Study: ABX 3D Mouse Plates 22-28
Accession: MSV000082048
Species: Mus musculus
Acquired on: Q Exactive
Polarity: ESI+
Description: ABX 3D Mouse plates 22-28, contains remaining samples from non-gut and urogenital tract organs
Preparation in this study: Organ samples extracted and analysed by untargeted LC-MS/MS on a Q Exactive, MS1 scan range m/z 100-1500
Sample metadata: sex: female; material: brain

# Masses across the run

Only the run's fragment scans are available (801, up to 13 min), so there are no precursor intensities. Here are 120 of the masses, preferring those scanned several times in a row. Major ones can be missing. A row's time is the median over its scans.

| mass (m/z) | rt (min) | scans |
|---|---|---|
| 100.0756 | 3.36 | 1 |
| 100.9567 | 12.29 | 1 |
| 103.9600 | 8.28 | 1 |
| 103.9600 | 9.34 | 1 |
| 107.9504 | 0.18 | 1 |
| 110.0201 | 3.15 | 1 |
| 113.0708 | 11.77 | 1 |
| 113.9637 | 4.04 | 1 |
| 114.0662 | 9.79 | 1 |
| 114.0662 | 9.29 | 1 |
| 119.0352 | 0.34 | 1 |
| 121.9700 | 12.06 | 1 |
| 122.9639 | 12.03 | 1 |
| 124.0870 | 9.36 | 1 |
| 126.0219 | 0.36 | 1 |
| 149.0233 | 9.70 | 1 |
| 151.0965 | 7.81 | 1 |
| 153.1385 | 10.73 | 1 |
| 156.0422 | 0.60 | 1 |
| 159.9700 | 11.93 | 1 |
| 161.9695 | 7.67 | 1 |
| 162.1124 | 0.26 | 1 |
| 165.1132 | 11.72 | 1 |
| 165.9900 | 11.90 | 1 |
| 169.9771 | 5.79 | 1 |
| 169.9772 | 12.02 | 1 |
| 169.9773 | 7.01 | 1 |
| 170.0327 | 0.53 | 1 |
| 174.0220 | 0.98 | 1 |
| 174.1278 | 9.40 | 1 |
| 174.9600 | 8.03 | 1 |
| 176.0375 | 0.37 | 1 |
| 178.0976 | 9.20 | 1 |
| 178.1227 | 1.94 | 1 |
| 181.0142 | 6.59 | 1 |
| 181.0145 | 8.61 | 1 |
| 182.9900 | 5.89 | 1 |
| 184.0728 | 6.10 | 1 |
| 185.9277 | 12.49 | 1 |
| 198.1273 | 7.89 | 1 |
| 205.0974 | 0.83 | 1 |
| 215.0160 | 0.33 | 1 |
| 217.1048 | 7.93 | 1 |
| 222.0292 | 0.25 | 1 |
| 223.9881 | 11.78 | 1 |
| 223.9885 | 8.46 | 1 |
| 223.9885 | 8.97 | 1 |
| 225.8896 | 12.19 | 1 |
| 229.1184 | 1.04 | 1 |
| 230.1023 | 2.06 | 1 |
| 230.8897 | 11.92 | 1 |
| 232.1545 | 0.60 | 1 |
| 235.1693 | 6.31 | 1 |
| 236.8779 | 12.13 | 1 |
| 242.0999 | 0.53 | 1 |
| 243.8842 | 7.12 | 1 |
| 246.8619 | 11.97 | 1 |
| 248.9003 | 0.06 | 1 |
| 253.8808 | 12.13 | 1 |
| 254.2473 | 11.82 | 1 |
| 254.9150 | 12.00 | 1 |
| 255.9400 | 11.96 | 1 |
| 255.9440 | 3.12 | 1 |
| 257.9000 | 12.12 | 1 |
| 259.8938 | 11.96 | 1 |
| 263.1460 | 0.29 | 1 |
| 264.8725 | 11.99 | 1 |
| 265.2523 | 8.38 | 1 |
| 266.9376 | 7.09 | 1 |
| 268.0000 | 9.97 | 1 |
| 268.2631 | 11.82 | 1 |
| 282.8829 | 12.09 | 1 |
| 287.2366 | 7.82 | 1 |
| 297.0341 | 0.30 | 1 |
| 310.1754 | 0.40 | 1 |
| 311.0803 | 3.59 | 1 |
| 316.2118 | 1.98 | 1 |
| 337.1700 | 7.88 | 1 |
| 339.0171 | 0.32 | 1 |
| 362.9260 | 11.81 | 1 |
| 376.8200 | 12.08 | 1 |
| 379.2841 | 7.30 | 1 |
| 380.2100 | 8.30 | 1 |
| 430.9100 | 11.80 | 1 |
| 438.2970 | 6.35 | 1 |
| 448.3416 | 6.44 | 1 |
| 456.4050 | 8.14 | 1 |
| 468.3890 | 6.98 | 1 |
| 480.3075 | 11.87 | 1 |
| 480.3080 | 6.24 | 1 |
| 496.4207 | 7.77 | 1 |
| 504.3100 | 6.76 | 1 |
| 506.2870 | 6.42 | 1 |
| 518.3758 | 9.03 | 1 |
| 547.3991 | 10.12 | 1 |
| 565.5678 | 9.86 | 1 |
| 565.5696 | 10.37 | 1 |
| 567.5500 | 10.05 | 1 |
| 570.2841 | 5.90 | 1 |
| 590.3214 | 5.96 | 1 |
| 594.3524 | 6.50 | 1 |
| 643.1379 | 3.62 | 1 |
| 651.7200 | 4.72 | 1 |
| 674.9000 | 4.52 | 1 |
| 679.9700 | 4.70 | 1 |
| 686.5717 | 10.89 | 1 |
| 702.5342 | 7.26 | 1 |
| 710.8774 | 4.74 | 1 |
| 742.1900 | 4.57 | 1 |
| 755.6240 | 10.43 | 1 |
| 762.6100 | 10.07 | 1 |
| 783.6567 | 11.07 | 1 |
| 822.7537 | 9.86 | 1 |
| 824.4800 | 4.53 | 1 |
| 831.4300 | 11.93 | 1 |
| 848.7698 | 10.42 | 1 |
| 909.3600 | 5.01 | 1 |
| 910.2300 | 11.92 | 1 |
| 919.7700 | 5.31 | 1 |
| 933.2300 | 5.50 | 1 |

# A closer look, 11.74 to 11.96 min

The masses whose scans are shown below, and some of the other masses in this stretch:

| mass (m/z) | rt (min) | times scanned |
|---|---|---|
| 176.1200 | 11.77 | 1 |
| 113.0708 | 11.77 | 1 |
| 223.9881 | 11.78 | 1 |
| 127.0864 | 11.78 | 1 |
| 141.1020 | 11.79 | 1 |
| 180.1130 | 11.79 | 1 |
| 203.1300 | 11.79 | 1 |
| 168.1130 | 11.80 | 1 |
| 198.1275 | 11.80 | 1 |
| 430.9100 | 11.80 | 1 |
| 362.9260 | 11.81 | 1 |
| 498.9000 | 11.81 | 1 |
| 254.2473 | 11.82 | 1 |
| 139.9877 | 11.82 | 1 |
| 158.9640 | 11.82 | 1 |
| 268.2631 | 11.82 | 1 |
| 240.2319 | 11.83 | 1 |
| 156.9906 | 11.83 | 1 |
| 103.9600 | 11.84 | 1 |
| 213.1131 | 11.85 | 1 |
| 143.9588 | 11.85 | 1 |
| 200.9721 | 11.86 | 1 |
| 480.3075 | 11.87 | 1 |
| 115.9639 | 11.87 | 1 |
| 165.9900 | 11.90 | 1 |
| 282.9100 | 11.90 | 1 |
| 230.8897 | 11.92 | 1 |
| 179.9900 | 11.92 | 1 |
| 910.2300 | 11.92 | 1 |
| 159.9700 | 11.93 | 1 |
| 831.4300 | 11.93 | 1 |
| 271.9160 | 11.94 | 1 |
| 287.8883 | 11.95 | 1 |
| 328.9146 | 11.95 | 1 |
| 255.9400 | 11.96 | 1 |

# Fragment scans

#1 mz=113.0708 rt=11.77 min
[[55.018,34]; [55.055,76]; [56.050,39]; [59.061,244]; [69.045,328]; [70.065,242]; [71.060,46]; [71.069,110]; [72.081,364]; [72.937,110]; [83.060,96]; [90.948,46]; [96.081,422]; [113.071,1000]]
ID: Ion C5H9N2O+, likely [M+H]+ of C5H8N2O; structure open.

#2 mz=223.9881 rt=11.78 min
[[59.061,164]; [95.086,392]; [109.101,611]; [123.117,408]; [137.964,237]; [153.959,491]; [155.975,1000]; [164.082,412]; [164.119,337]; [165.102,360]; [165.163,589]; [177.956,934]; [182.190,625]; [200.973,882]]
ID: Reads as inorganic or metal-containing ion.

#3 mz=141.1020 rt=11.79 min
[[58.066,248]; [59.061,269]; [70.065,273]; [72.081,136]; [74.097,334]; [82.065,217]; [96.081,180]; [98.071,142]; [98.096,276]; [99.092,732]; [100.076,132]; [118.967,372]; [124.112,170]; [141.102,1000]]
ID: Ion C7H13N2O+, likely [M+H]+ of C7H12N2O; structure open.
Peaks: m/z 141.102 C7H13N2O+ precursor | m/z 100.076 C5H10NO+ | m/z 99.092 C5H11N2+ | m/z 98.096 C6H12N+ | m/z 96.081 C6H10N+ | m/z 82.065 C5H8N+ | m/z 74.097 C4H12N+ | m/z 72.081 C4H10N+ | m/z 70.065 C4H8N+ | m/z 59.061 C2H7N2+ | m/z 58.066 C3H8N+

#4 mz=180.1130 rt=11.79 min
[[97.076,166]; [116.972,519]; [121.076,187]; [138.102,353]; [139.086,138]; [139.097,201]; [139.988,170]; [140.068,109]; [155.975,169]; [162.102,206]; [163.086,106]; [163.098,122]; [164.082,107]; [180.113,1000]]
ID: Tentative composition C9H14N3O+.
Peaks: m/z 180.113 C9H14N3O+ precursor | m/z 164.082 C8H10N3O+ | m/z 163.086 C9H11N2O+ | m/z 162.102 C9H12N3+ | m/z 139.086 C7H11N2O+ | m/z 138.102 C7H12N3+ | m/z 121.076 C7H9N2+ | m/z 97.076 C5H9N2+

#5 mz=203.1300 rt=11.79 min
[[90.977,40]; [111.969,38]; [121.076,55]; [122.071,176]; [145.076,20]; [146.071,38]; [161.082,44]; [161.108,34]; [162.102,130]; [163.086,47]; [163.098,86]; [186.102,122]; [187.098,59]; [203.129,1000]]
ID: Losses from the precursor: C3H6 to 161.082. Fragments with one fitting formula: 163.098 C8H11N4+, 162.102 C9H12N3+, 161.108 C10H13N2+, 161.082 C8H9N4+, 146.071 C8H8N3+, 145.076 C9H9N2+, 122.071 C6H8N3+, 121.076 C7H9N2+.

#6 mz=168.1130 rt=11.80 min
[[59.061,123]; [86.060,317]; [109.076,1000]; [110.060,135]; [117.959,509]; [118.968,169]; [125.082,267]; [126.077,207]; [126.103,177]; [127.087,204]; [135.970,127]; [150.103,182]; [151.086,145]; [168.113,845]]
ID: Ion C8H14N3O+, likely [M+H]+ of C8H13N3O; structure open.
Peaks: m/z 168.113 C8H14N3O+ precursor | m/z 151.086 C8H11N2O+ | m/z 150.103 C8H12N3+ | m/z 127.087 C6H11N2O+ | m/z 126.103 C6H12N3+ | m/z 110.060 C6H8NO+ | m/z 109.076 C6H9N2+ | m/z 86.060 C4H8NO+ | m/z 59.061 C2H7N2+

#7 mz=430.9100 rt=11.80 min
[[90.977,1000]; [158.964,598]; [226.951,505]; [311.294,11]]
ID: Reads as salt cluster ion.

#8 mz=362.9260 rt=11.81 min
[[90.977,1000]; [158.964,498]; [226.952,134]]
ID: Reads as salt cluster ion.

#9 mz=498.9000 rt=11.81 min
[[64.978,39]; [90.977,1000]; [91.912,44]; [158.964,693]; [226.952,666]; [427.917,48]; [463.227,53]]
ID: Reads as salt cluster ion.

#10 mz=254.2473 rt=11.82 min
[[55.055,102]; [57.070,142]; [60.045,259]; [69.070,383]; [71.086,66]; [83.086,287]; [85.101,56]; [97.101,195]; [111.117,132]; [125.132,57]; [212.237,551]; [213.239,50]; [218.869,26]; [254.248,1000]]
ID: Ion C16H32NO+, likely [M+H]+ of C16H31NO; structure open.
Peaks: m/z 254.248 C16H32NO+ precursor | m/z 212.237 C14H30N+ | m/z 125.132 C9H17+ | m/z 111.117 C8H15+ | m/z 97.101 C7H13+ | m/z 85.101 C6H13+ | m/z 83.086 C6H11+ | m/z 71.086 C5H11+ | m/z 69.070 C5H9+ | m/z 60.045 C2H6NO+ | m/z 57.070 C4H9+ | m/z 55.055 C4H7+

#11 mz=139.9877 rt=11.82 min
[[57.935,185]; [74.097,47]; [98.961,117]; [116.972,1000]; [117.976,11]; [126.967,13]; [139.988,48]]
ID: Reads as inorganic or metal-containing ion. A better scan would help confirm this.

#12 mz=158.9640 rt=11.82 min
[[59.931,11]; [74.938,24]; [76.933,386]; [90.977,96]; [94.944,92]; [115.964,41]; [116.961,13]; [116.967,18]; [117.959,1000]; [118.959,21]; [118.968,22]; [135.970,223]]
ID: Reads as salt cluster ion.

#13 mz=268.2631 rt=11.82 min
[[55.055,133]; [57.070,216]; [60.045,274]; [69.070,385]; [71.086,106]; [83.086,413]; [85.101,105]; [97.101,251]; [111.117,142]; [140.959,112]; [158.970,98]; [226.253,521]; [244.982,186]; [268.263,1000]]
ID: Ion C17H34NO+, likely [M+H]+ of C17H33NO; structure open.
Peaks: m/z 268.263 C17H34NO+ precursor | m/z 226.253 C15H32N+ | m/z 111.117 C8H15+ | m/z 97.101 C7H13+ | m/z 85.101 C6H13+ | m/z 83.086 C6H11+ | m/z 71.086 C5H11+ | m/z 69.070 C5H9+ | m/z 60.045 C2H6NO+ | m/z 57.070 C4H9+ | m/z 55.055 C4H7+
Candidates for C17H33NO [M+H]+, with the chance of each: 0.26 N-[(E)-pentadec-2-enyl]acetamide, CCCCCCCCCCCCC=CCNC(C)=O | 0.74 something else

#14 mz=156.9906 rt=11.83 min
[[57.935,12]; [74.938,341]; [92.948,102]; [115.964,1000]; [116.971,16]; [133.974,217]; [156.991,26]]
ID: Reads as inorganic or metal-containing ion.

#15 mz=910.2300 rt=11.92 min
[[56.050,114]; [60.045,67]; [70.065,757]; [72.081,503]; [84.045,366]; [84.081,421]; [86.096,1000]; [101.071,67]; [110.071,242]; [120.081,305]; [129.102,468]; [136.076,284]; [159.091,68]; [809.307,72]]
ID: Fragments with one fitting formula: 136.076 C8H10NO+, 129.102 C6H13N2O+, 120.081 C8H10N+, 110.071 C5H8N3+, 101.071 C4H9N2O+, 86.096 C5H12N+, 84.081 C5H10N+, 84.045 C4H6NO+, 72.081 C4H10N+, 70.065 C4H8N+, 60.045 C2H6NO+, 56.050 C3H6N+. Commonly read as 136.076 (tyrosine immonium), 120.081 (phenylalanine immonium), 110.071 (histidine immonium), though other structures fit.

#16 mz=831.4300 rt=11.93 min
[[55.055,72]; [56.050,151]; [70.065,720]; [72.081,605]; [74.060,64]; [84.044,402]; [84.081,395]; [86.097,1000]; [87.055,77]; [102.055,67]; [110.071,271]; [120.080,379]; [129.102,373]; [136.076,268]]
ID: Fragments with one fitting formula: 136.076 C8H10NO+, 129.102 C6H13N2O+, 120.080 C8H10N+, 110.071 C5H8N3+, 102.055 C4H8NO2+, 87.055 C3H7N2O+, 86.097 C5H12N+, 84.081 C5H10N+, 84.044 C4H6NO+, 74.060 C3H8NO+, 72.081 C4H10N+, 70.065 C4H8N+, 56.050 C3H6N+, 55.055 C4H7+. Commonly read as 136.076 (tyrosine immonium), 120.080 (phenylalanine immonium), 110.071 (histidine immonium), though other structures fit.

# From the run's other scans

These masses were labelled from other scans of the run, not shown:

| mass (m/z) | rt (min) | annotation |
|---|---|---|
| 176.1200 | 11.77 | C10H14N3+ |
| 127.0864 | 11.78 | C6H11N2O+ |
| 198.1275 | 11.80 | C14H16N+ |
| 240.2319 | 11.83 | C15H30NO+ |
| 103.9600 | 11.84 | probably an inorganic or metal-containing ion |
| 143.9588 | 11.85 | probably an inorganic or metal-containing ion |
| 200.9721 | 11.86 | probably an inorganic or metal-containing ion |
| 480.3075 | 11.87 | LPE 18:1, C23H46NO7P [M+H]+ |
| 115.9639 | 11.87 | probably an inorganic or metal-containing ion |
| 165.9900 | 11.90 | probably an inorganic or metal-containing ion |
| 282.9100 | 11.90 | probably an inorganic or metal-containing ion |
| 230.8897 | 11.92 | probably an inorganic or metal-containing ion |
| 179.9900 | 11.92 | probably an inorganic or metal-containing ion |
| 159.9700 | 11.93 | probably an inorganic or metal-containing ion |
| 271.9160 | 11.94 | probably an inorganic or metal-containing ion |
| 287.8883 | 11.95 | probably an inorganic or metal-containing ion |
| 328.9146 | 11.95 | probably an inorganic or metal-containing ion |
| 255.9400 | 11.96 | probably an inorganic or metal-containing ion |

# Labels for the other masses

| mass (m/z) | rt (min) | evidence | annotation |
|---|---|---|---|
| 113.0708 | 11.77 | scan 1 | probably C5H8N2O [M+H]+ |
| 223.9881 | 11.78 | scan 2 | probably an inorganic or metal-containing ion |
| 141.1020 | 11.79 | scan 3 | probably C7H12N2O [M+H]+ |
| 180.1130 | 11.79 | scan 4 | tentatively C9H14N3O+ |
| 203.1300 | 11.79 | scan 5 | not assigned |
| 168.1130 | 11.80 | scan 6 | probably C8H13N3O [M+H]+ |
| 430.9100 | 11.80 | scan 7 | probably a salt cluster ion |
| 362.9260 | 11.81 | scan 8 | probably a salt cluster ion |
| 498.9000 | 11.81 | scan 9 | probably a salt cluster ion |
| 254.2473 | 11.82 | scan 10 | probably C16H31NO [M+H]+ |
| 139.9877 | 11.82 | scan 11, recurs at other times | probably an inorganic or metal-containing ion (perhaps background, or a peak's tail) |
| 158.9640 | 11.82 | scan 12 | probably a salt cluster ion |
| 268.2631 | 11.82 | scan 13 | probably C17H33NO [M+H]+ |
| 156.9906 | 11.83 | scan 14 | probably an inorganic or metal-containing ion |
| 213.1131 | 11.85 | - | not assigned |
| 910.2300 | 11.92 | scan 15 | not assigned |
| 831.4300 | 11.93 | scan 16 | not assigned |